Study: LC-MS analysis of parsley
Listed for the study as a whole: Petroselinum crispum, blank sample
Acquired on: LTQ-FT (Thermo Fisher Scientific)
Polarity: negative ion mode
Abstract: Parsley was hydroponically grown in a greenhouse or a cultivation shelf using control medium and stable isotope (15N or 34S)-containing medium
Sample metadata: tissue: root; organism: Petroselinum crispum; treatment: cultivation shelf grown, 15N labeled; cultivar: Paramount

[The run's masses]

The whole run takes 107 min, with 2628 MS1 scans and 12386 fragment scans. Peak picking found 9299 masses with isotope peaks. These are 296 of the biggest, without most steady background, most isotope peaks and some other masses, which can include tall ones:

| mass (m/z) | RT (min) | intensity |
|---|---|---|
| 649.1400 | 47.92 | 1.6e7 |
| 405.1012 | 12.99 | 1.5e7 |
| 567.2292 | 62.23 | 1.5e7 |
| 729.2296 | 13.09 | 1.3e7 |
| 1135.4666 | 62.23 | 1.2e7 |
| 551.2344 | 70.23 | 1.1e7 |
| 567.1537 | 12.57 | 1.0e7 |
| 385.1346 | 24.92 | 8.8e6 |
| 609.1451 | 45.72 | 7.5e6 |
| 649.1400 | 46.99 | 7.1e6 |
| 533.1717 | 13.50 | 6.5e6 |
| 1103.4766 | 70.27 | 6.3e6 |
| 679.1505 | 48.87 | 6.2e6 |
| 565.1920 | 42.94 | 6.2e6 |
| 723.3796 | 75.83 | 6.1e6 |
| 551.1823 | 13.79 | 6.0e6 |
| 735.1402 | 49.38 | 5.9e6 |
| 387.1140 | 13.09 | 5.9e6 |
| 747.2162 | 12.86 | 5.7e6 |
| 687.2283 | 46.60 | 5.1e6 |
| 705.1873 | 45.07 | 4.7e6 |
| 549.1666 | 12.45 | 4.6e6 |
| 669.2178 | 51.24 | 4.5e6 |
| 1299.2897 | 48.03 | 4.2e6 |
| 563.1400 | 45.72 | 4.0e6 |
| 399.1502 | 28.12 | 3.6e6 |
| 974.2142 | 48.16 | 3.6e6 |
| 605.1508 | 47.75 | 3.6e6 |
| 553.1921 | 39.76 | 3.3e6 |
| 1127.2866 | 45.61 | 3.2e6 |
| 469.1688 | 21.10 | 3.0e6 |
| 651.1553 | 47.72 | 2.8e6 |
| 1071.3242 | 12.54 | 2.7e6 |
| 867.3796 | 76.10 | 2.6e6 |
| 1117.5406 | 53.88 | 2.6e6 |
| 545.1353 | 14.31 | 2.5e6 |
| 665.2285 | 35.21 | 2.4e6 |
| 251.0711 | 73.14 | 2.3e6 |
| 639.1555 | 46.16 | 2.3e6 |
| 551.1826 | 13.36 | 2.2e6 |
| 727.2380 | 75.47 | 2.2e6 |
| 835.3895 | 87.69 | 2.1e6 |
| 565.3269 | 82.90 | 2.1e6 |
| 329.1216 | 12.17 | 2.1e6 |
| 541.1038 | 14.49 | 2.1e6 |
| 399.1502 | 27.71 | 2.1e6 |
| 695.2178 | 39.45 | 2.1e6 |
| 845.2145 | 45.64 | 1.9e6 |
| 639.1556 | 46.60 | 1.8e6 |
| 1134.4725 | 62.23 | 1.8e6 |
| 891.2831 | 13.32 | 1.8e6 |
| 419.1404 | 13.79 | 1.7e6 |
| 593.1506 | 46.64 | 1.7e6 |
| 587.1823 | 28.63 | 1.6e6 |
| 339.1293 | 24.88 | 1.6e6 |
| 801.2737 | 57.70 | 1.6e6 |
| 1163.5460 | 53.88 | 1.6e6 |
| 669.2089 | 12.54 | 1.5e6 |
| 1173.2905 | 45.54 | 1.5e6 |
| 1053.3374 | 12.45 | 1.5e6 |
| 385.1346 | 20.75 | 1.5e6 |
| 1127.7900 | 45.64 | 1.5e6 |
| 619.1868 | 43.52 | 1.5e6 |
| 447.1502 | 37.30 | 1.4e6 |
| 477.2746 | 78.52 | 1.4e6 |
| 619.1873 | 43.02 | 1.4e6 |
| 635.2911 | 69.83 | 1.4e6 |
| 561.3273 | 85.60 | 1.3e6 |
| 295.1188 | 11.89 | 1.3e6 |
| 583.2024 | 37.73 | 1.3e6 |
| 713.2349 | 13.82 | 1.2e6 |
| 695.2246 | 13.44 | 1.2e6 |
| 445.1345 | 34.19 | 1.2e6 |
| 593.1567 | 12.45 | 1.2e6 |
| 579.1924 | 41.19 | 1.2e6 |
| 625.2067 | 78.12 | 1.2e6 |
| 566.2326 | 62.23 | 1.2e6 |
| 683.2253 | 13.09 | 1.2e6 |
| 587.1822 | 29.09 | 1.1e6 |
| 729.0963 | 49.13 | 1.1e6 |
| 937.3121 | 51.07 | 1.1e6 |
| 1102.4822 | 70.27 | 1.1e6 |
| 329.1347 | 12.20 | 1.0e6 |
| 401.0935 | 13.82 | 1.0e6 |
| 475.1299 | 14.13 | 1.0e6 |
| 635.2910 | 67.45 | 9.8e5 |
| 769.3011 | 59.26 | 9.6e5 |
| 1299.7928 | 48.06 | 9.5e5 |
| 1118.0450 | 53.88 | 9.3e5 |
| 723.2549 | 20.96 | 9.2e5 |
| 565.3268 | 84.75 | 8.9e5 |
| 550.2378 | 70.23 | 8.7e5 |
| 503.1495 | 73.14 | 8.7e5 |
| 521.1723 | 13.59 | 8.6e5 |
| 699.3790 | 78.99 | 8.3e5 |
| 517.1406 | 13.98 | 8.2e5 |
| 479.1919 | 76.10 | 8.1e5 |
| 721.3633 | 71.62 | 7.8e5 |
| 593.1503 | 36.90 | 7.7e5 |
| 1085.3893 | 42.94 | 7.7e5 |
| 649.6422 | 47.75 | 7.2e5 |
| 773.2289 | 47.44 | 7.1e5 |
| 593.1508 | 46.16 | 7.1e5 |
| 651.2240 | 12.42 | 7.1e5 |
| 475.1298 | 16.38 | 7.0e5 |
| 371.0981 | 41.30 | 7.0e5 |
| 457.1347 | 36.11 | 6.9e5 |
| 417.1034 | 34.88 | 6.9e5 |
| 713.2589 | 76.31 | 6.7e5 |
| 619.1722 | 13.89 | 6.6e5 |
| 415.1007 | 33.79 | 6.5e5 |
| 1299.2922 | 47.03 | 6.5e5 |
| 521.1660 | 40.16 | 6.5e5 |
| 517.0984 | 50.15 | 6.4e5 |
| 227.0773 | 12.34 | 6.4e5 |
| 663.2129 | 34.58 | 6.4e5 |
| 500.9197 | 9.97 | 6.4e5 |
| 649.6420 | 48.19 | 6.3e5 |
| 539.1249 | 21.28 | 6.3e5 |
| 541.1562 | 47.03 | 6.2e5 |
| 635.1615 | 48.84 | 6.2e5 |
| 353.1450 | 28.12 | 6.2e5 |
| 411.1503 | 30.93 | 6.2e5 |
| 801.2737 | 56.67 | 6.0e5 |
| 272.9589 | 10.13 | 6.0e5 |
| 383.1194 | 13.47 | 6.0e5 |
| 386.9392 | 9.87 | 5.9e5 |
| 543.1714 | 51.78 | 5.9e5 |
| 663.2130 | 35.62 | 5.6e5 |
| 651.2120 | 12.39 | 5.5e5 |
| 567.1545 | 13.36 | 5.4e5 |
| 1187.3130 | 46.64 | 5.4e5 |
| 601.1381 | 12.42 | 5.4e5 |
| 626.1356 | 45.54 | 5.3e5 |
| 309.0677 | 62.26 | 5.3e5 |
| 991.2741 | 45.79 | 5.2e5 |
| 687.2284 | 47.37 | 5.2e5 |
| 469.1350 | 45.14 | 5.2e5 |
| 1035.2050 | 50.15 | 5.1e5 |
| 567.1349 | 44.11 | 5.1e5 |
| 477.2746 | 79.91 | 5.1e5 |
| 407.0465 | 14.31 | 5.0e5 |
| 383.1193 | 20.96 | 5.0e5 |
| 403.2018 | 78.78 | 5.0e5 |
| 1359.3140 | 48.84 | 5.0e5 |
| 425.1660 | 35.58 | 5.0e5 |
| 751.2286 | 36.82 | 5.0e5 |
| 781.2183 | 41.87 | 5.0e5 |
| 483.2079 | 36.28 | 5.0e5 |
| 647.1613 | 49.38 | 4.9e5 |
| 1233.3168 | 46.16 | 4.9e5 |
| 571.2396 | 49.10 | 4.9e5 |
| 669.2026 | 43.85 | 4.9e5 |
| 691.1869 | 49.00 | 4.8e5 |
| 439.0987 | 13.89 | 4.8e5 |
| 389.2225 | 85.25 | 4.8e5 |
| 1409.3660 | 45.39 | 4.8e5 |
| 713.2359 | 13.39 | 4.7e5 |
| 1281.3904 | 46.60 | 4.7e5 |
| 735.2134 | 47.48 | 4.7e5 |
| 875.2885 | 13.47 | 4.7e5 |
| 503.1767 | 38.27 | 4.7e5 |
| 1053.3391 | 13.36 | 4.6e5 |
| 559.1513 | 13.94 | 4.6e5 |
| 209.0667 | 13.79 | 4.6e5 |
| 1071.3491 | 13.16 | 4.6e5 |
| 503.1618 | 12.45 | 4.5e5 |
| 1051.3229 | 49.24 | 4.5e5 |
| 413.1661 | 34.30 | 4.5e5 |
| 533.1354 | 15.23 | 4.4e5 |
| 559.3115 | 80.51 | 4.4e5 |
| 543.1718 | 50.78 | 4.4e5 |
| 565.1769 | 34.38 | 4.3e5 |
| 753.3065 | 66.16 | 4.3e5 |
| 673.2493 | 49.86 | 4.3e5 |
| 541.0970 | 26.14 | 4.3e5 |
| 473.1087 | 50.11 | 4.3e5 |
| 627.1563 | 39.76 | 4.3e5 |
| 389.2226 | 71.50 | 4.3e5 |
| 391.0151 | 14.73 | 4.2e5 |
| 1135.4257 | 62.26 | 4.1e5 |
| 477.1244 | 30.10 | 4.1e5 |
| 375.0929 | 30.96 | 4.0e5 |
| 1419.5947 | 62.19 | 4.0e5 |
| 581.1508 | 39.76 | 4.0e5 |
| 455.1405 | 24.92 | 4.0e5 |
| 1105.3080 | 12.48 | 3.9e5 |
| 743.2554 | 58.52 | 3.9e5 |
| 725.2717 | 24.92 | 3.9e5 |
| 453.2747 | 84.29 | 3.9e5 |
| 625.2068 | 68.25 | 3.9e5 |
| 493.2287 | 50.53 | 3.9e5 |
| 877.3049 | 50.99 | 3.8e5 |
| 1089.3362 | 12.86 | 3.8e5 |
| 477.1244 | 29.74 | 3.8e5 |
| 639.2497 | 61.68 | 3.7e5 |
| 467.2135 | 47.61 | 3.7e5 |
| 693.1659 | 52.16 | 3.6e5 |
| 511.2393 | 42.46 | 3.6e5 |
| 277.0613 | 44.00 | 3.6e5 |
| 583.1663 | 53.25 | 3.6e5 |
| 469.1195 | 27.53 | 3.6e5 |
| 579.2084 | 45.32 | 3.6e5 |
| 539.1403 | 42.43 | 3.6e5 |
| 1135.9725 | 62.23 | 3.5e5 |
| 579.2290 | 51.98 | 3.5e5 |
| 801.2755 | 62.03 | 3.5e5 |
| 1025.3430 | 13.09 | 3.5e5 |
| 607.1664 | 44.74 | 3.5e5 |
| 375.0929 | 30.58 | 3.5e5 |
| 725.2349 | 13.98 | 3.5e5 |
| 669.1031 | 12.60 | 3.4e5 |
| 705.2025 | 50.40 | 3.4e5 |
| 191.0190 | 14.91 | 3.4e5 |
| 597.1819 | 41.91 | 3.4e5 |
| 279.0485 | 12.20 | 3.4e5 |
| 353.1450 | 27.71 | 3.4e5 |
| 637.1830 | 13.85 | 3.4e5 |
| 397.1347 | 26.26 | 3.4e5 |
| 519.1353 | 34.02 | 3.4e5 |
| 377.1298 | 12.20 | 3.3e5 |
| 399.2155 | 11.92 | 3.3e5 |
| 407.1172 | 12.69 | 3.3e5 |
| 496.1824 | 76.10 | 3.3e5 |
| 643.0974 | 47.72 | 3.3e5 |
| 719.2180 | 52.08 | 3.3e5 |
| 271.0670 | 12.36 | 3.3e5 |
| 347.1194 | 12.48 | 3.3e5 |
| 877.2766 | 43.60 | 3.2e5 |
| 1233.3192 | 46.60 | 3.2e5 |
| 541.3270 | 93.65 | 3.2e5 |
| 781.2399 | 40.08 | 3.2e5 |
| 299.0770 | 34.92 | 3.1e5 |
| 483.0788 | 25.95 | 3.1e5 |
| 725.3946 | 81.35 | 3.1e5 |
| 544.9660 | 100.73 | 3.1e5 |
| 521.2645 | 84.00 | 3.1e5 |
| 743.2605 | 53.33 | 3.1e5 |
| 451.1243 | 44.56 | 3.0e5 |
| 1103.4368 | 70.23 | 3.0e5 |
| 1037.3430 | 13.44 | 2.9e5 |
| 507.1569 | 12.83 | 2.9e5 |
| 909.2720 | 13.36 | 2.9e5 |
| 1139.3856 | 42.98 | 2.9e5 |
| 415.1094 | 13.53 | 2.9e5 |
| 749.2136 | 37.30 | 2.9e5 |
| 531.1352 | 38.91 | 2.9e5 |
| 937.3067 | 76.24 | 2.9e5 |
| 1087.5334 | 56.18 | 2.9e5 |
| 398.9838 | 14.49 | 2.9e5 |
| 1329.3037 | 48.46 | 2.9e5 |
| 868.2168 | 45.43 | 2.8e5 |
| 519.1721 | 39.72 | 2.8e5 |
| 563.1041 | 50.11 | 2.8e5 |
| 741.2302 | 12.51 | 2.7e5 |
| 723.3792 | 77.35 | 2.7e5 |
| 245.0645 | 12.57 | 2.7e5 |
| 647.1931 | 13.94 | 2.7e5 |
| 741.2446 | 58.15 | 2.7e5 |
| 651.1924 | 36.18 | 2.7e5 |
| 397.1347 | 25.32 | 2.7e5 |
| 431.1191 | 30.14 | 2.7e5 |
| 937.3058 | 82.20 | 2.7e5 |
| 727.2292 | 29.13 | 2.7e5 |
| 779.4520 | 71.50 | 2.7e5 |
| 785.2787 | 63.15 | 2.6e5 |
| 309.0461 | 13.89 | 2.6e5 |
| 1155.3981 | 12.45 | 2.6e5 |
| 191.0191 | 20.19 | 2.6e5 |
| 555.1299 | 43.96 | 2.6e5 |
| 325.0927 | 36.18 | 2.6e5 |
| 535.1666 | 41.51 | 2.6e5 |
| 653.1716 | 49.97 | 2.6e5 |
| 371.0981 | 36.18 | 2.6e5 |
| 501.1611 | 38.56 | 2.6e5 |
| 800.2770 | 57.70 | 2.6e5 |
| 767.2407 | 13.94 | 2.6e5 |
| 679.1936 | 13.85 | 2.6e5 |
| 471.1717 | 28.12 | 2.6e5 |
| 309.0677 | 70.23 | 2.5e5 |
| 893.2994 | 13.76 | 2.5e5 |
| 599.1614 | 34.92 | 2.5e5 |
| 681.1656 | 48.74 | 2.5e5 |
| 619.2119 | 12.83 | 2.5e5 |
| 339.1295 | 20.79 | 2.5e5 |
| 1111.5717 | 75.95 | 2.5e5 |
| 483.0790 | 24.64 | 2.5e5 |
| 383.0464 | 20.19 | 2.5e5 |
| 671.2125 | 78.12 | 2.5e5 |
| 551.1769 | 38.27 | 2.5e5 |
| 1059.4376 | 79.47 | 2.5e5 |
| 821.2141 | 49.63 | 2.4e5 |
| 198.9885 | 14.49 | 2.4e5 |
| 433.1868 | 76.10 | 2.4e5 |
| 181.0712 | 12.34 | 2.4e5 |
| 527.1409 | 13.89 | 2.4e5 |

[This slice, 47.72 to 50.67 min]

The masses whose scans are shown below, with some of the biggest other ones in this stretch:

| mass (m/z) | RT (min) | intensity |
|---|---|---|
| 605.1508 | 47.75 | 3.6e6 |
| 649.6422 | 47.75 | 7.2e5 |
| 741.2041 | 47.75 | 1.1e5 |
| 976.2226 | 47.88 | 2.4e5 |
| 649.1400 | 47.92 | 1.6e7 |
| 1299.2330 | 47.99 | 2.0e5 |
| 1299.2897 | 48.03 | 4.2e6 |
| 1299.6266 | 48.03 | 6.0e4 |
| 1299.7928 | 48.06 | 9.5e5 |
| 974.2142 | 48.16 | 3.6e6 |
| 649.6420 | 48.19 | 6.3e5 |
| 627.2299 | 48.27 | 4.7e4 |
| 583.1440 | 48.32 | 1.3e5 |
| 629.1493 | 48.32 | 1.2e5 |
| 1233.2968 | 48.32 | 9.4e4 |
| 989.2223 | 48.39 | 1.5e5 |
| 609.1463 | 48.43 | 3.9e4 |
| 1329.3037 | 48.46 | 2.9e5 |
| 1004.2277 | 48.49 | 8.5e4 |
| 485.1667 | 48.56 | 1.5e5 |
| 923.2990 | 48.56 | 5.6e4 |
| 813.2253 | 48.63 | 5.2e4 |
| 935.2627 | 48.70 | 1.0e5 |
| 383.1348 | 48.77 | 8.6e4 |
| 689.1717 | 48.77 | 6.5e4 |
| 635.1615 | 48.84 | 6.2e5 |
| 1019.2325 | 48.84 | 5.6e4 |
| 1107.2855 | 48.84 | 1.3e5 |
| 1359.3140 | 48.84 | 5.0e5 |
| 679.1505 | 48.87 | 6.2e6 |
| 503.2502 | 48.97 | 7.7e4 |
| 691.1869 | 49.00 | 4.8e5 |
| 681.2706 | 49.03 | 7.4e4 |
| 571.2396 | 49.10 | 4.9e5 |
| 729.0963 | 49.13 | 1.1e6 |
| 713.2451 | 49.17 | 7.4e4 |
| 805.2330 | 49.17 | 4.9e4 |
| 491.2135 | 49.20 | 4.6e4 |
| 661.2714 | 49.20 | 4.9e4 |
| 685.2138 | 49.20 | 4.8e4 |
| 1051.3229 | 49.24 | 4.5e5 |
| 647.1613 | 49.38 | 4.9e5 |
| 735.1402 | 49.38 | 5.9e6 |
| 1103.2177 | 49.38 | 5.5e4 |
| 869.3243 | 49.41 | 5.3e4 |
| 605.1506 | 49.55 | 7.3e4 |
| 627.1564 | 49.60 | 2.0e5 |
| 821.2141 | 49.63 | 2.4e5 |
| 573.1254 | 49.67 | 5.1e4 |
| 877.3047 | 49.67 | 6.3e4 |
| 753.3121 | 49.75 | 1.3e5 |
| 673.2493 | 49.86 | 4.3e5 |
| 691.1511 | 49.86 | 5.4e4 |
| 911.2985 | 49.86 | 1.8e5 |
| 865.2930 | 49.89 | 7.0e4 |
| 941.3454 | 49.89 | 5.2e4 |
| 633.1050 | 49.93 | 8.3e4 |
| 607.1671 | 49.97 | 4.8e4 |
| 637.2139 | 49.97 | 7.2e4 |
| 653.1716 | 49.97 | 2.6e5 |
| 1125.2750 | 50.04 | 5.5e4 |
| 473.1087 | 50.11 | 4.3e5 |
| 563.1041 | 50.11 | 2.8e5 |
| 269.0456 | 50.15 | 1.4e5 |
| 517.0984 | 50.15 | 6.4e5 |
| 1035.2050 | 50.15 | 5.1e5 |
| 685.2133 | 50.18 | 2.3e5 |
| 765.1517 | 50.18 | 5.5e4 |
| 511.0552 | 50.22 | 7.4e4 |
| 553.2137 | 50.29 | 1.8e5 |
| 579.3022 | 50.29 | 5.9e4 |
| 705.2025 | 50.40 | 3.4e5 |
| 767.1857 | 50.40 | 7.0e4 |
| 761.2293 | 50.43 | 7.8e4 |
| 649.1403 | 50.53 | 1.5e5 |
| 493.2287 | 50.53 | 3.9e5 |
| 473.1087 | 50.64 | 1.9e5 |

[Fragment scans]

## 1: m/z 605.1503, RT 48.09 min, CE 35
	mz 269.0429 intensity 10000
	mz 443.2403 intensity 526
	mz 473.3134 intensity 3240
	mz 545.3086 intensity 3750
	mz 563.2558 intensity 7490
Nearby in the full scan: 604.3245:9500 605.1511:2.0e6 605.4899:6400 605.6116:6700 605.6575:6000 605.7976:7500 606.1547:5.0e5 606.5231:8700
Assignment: Best ion formula, uncertain: C28H29O15-. A better scan would help confirm this. Much of the strong signal is not assigned to this ion.

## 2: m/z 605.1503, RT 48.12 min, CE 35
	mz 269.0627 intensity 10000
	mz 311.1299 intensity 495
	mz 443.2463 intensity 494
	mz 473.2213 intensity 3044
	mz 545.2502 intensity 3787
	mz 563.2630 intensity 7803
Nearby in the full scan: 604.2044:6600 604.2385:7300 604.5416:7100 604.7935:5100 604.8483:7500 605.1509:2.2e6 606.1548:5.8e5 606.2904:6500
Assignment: Best ion formula, uncertain: C28H29O15-. Much of the strong signal is not assigned to this ion.

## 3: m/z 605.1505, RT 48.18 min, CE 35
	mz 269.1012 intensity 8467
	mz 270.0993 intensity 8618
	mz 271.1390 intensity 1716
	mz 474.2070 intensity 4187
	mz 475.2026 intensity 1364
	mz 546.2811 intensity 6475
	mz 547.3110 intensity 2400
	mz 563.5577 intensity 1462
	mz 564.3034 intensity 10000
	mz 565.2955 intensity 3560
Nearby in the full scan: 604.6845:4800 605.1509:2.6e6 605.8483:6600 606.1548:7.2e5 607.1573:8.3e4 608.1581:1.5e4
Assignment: Best ion formula, uncertain: C28H29O15-. A better scan would help confirm this. Much of the strong signal is not assigned to this ion.

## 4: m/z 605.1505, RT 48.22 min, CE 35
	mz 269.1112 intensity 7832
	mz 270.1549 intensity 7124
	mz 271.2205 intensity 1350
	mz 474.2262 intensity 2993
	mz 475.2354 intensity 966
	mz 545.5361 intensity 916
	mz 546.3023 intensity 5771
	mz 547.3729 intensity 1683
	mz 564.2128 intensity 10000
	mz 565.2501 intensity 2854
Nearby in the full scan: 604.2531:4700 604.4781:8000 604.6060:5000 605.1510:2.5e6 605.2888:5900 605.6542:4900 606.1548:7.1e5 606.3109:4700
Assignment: Best ion formula, uncertain: C28H29O15-. A better scan would help confirm this. Much of the strong signal is not assigned to this ion.

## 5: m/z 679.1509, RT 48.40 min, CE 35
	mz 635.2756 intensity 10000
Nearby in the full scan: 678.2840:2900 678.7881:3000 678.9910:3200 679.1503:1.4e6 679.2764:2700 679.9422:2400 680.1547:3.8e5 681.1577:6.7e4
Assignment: Best ion formula, uncertain: C30H31O18-. Much of the strong signal is not assigned to this ion.

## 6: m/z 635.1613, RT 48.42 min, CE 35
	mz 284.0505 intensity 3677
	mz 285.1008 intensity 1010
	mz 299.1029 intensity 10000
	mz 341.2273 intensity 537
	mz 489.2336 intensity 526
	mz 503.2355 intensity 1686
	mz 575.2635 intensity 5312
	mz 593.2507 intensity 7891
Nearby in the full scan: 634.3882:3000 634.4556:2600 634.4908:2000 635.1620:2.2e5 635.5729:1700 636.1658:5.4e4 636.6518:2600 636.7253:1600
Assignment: The ion is C29H31O16-. A better scan would help confirm this. Much of the strong signal is not assigned to this ion.

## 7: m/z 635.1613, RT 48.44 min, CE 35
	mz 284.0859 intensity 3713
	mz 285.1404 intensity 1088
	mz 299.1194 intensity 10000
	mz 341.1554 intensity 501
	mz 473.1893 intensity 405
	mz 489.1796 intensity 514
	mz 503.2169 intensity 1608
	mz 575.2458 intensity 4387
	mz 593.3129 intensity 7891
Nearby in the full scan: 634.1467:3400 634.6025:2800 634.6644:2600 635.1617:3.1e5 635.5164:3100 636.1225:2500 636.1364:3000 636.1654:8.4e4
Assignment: The ion is C29H31O16-. A better scan would help confirm this. Much of the strong signal is not assigned to this ion.

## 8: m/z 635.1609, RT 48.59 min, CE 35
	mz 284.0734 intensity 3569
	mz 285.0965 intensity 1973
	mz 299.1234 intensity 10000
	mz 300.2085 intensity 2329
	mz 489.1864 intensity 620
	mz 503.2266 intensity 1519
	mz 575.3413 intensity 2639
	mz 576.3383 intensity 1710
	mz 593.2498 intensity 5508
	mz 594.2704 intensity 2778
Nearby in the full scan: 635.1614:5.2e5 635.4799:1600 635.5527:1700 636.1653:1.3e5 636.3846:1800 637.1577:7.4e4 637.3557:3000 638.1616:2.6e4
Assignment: Best ion formula, uncertain: C29H31O16-. A better scan would help confirm this. Much of the strong signal is not assigned to this ion.

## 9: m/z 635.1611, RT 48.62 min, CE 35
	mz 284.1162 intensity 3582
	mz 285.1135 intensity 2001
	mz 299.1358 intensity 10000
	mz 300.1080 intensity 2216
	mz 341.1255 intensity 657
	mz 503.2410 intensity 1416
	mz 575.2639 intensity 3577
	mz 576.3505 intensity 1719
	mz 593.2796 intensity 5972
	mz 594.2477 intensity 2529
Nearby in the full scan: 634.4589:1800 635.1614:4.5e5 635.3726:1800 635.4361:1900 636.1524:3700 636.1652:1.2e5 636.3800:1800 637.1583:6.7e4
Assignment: Best ion formula, uncertain: C29H31O16-. A better scan would help confirm this. Much of the strong signal is not assigned to this ion.

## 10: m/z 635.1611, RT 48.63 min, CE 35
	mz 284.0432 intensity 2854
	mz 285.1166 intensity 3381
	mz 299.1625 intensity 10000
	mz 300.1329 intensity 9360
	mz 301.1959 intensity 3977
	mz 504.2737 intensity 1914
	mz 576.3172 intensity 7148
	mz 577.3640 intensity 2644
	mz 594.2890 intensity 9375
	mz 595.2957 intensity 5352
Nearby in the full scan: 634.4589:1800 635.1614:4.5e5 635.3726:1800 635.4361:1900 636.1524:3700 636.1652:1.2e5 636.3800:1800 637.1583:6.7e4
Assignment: Best ion formula, uncertain: C29H31O16-. A better scan would help confirm this. Much of the strong signal is not assigned to this ion.

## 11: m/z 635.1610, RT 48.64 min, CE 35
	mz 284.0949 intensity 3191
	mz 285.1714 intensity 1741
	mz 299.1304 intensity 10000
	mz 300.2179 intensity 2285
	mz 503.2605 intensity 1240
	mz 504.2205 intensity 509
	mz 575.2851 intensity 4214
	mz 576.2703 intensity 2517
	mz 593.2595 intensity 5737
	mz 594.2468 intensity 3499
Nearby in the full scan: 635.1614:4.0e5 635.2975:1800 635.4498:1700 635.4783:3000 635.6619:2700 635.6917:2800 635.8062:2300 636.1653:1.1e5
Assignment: Best ion formula, uncertain: C29H31O16-. A better scan would help confirm this. Much of the strong signal is not assigned to this ion.

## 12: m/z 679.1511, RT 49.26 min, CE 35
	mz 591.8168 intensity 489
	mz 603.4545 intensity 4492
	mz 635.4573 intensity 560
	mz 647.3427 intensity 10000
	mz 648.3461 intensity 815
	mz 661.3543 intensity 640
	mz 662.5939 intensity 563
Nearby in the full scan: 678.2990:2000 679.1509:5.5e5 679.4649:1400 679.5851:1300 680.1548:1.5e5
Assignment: Best ion formula, uncertain: C30H31O18-. Much of the strong signal is not assigned to this ion.

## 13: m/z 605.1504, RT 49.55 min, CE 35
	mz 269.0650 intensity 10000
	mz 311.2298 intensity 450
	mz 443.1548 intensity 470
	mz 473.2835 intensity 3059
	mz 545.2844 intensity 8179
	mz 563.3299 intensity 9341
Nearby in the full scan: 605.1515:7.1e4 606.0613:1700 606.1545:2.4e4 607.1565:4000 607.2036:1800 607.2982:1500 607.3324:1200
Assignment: Best ion formula, uncertain: C28H29O15-. Much of the strong signal is not assigned to this ion.

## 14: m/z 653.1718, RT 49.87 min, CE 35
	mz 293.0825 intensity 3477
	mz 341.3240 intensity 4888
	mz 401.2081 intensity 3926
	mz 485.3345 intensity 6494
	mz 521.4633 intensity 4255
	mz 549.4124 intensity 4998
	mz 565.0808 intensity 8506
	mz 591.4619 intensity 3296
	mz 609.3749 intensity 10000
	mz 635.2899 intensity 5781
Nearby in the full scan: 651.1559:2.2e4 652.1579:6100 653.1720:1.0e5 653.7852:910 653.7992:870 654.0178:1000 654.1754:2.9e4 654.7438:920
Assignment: The ion is C29H33O17-. Much of the strong signal is not assigned to this ion.

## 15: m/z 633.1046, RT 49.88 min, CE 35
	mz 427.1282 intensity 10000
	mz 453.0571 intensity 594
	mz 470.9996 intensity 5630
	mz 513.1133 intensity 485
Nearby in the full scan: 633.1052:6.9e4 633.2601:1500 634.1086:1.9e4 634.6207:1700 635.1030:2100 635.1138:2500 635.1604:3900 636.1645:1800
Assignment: Formula candidates: C23H25N2O19-, score 0.14.

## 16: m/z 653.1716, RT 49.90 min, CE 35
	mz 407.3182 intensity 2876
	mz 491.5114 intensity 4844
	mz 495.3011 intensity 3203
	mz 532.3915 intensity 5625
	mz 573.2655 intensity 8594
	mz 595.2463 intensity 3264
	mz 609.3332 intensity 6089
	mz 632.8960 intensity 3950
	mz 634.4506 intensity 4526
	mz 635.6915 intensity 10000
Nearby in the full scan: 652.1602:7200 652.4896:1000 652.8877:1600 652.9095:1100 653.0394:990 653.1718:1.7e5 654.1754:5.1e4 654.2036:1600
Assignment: The ion is C29H33O17-. Much of the strong signal is not assigned to this ion.

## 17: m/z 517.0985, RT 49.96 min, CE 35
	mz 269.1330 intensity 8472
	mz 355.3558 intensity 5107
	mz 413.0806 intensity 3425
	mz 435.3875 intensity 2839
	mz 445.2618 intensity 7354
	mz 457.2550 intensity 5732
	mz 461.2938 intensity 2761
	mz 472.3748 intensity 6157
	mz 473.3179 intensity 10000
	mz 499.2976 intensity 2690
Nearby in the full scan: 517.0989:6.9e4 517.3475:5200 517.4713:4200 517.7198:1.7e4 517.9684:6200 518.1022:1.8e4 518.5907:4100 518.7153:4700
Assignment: Best ion formula, uncertain: C24H21O13-. Much of the strong signal is not assigned to this ion.

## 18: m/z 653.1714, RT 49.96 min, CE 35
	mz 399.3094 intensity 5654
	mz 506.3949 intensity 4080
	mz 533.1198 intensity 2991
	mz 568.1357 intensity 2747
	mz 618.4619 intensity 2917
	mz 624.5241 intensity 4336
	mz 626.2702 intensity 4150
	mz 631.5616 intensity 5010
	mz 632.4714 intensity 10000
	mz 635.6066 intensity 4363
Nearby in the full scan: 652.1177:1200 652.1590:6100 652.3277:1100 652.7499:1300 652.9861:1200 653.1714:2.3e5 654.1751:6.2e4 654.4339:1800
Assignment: Best ion formula, uncertain: C29H33O17-. Much of the strong signal is not assigned to this ion.

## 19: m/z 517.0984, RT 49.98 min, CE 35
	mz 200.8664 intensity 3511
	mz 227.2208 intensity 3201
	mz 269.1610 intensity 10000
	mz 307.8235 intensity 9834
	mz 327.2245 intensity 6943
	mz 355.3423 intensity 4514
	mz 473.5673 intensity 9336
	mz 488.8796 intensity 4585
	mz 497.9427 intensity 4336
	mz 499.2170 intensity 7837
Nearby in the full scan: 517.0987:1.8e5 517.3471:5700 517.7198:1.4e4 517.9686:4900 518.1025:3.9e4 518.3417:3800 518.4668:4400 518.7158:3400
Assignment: Best ion formula, uncertain: C24H21O13-. A better scan would help confirm this. Much of the strong signal is not assigned to this ion.

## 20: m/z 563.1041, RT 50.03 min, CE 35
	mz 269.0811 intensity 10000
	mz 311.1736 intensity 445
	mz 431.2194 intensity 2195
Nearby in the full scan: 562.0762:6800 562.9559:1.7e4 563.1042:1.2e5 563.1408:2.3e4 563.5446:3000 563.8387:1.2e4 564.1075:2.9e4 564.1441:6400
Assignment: Best ion formula, uncertain: C25H23O15-.
Peaks:
- m/z 269.0811 C16H13O4-

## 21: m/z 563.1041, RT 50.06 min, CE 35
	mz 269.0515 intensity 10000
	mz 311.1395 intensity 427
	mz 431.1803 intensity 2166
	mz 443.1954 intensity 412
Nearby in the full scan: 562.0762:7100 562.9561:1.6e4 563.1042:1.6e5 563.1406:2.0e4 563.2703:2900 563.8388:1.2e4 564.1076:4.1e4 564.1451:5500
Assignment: Best ion formula, uncertain: C25H23O15-.
Peaks:
- m/z 269.0515 C8H13O10-

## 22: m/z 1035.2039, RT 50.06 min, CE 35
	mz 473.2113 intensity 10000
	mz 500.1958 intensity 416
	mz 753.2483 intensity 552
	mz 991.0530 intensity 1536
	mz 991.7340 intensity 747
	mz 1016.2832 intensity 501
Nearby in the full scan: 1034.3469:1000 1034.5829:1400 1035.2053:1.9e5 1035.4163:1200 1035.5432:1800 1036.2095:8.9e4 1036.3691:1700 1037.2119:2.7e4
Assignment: Best ion formula, uncertain: C48H43O26-.
Peaks:
- m/z 473.2113 C33H29O3-

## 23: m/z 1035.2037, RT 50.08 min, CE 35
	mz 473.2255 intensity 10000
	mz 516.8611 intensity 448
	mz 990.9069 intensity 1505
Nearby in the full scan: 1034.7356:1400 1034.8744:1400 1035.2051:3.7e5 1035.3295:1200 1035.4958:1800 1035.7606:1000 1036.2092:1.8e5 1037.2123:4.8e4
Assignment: Best ion formula, uncertain: C48H43O26-.

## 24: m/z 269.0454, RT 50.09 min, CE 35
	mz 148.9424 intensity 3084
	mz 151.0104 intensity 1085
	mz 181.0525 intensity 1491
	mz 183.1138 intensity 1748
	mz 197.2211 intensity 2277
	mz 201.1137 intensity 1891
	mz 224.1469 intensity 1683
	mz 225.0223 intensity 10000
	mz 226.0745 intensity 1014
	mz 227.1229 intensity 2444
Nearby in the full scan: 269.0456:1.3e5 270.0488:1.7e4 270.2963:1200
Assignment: Best ion formula, uncertain: C15H9O5-. A better scan would help confirm this. Much of the strong signal is not assigned to this ion.

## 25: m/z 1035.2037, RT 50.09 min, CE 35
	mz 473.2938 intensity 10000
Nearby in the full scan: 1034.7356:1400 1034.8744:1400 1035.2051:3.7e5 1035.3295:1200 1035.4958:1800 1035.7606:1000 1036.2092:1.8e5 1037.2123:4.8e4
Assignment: Best ion formula, uncertain: C48H43O26-. A better scan would help confirm this.

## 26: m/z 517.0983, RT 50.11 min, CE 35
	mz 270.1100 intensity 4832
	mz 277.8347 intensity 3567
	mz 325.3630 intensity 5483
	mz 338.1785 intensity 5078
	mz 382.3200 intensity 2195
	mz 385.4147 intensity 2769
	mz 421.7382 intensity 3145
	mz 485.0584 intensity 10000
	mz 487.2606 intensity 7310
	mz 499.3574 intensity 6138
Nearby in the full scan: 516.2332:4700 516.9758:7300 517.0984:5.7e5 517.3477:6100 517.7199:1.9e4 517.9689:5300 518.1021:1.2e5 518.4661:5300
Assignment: Best ion formula, uncertain: C24H21O13-. A better scan would help confirm this. Much of the strong signal is not assigned to this ion.

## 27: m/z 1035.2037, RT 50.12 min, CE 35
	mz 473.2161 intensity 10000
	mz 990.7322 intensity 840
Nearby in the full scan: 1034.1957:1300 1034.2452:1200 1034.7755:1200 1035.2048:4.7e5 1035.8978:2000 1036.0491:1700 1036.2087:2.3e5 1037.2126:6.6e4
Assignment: Best ion formula, uncertain: C48H43O26-.

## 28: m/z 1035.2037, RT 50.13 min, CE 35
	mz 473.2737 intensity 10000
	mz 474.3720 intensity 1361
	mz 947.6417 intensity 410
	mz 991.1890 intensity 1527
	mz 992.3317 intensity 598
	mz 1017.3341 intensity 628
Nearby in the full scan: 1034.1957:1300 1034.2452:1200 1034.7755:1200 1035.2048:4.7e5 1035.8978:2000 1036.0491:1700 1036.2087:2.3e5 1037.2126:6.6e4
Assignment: Best ion formula, uncertain: C48H43O26-.

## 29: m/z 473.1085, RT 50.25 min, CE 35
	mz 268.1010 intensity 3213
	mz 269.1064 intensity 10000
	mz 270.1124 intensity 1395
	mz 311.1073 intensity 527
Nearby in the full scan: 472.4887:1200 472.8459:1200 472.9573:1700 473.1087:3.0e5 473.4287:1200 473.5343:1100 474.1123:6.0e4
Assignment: Formula candidates: C15H27N2O11P2-, score 0.11.

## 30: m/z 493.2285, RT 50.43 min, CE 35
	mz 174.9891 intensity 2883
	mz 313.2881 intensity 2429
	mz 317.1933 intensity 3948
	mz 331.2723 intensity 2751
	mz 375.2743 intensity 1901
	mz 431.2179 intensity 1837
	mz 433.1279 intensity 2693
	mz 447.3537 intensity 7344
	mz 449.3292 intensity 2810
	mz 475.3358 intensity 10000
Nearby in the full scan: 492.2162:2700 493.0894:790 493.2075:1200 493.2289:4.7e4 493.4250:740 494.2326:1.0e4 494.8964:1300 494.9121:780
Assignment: Best ion formula, uncertain: C22H37O12-. Much of the strong signal is not assigned to this ion.

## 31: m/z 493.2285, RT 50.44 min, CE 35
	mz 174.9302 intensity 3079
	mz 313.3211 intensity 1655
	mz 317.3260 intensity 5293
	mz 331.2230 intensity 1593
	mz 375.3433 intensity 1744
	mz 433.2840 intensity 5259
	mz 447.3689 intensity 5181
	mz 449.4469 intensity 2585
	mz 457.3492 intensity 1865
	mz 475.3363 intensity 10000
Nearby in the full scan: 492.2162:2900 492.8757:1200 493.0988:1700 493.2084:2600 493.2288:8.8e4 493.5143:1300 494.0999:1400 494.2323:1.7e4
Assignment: Best ion formula, uncertain: C22H37O12-. A better scan would help confirm this. Much of the strong signal is not assigned to this ion.

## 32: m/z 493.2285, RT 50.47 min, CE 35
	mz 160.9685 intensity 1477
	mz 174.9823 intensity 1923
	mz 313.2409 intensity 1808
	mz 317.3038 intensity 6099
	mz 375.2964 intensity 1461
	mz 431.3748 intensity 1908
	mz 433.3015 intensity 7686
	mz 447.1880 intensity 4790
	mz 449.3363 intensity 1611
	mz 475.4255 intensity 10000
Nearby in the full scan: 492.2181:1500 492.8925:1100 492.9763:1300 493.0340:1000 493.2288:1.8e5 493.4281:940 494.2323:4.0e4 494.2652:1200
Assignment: Best ion formula, uncertain: C22H37O12-. A better scan would help confirm this. Much of the strong signal is not assigned to this ion.

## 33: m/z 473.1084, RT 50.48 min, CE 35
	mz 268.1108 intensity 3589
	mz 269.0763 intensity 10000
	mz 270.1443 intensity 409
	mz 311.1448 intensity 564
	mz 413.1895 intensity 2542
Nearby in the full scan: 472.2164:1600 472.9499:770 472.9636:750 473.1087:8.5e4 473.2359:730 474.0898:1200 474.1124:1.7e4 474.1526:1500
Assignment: Formula candidates: C15H27N2O11P2-, score 0.08.

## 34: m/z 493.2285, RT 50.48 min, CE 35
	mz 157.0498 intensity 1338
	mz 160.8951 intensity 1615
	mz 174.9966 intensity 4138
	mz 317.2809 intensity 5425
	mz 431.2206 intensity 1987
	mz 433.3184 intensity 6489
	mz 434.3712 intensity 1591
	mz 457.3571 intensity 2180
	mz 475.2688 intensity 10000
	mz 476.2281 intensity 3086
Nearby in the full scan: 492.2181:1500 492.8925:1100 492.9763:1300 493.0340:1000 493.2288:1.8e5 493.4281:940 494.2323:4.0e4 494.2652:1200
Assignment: Best ion formula, uncertain: C22H37O12-. A better scan would help confirm this. Much of the strong signal is not assigned to this ion.

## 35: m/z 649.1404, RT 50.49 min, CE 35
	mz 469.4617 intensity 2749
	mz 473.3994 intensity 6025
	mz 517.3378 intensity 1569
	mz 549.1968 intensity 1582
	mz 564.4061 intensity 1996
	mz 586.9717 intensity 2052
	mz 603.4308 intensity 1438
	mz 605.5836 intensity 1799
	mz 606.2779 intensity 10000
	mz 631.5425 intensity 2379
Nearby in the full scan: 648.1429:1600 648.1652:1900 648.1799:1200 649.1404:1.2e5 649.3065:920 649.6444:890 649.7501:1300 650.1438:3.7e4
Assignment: Best ion formula, uncertain: C29H29O17-. Much of the strong signal is not assigned to this ion.

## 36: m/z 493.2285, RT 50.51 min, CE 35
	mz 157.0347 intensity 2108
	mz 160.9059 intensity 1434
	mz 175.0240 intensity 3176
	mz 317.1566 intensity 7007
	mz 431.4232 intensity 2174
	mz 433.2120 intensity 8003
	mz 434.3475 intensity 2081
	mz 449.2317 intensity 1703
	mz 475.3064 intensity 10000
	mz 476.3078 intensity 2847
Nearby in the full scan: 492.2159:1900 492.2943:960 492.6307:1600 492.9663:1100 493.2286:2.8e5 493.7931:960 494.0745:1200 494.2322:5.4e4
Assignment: Best ion formula, uncertain: C22H37O12-. Much of the strong signal is not assigned to this ion.

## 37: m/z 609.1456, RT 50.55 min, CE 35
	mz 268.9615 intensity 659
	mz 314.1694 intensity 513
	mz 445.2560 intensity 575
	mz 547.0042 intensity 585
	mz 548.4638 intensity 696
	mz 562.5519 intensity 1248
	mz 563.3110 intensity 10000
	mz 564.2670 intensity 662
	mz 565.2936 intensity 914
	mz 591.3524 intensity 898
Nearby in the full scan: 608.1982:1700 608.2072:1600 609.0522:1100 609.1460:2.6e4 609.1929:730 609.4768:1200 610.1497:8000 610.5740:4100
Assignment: Best ion formula, uncertain: C27H29O16-. Much of the strong signal is not assigned to this ion.

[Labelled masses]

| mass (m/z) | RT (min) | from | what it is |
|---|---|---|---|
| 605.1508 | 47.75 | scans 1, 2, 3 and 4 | tentatively C28H29O15- (the spectrum may be mixed) |
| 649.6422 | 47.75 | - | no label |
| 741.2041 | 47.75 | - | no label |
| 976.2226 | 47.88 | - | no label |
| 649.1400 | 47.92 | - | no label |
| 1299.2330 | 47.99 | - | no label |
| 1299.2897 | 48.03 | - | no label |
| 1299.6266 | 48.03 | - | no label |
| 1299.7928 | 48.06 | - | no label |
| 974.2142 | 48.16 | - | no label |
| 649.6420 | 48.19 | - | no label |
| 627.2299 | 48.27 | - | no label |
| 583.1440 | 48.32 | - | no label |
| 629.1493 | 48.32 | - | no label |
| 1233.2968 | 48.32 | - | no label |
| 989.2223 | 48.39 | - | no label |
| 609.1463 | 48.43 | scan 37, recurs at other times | tentatively C27H29O16- (the spectrum may be mixed) (perhaps background, or a peak's tail) |
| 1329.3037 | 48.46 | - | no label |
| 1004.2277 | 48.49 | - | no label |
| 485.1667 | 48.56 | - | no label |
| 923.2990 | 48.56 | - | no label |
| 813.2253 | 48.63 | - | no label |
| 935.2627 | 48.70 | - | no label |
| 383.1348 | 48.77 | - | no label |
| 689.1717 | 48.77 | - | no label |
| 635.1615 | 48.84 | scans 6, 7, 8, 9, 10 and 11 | probably C29H31O16- (the spectrum may be mixed) |
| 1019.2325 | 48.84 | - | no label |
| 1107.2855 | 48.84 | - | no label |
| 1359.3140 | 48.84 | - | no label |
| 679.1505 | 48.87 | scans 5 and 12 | tentatively C30H31O18- (the spectrum may be mixed) |
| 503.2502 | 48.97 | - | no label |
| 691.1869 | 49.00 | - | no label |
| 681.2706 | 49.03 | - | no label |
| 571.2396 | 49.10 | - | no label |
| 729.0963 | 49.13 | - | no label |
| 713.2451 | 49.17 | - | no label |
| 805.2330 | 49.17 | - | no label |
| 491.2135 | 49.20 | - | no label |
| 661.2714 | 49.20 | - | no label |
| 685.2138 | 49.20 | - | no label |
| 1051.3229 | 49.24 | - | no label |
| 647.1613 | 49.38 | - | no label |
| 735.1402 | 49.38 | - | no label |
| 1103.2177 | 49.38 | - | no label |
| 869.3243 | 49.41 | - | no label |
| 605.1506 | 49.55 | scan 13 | tentatively C28H29O15- (the spectrum may be mixed) |
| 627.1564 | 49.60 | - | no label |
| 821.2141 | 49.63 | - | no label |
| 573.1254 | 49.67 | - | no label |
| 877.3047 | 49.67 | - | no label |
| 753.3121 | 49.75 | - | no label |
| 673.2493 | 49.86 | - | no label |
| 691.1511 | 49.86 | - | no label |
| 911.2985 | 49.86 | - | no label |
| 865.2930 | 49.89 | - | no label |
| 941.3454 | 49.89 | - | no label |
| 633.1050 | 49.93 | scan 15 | no label |
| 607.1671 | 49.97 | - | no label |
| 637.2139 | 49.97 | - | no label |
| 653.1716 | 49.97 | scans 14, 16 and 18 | probably C29H33O17- (the spectrum may be mixed) |
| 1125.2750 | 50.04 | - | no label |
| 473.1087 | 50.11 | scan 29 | no label |
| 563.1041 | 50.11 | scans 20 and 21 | tentatively C25H23O15- |
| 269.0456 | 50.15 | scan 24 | tentatively C15H9O5- (the spectrum may be mixed) |
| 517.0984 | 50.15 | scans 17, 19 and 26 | tentatively C24H21O13- (the spectrum may be mixed) |
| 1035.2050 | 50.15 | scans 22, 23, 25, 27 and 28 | tentatively C48H43O26- |
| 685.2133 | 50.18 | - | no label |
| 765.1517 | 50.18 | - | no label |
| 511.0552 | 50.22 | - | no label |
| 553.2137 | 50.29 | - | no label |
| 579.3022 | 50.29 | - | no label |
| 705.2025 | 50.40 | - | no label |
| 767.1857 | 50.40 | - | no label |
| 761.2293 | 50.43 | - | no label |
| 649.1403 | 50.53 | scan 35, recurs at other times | tentatively C29H29O17- (the spectrum may be mixed) (perhaps background, or a peak's tail) |
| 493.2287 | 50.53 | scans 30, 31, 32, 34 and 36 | tentatively C22H37O12- (the spectrum may be mixed) |
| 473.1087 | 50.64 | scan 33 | no label |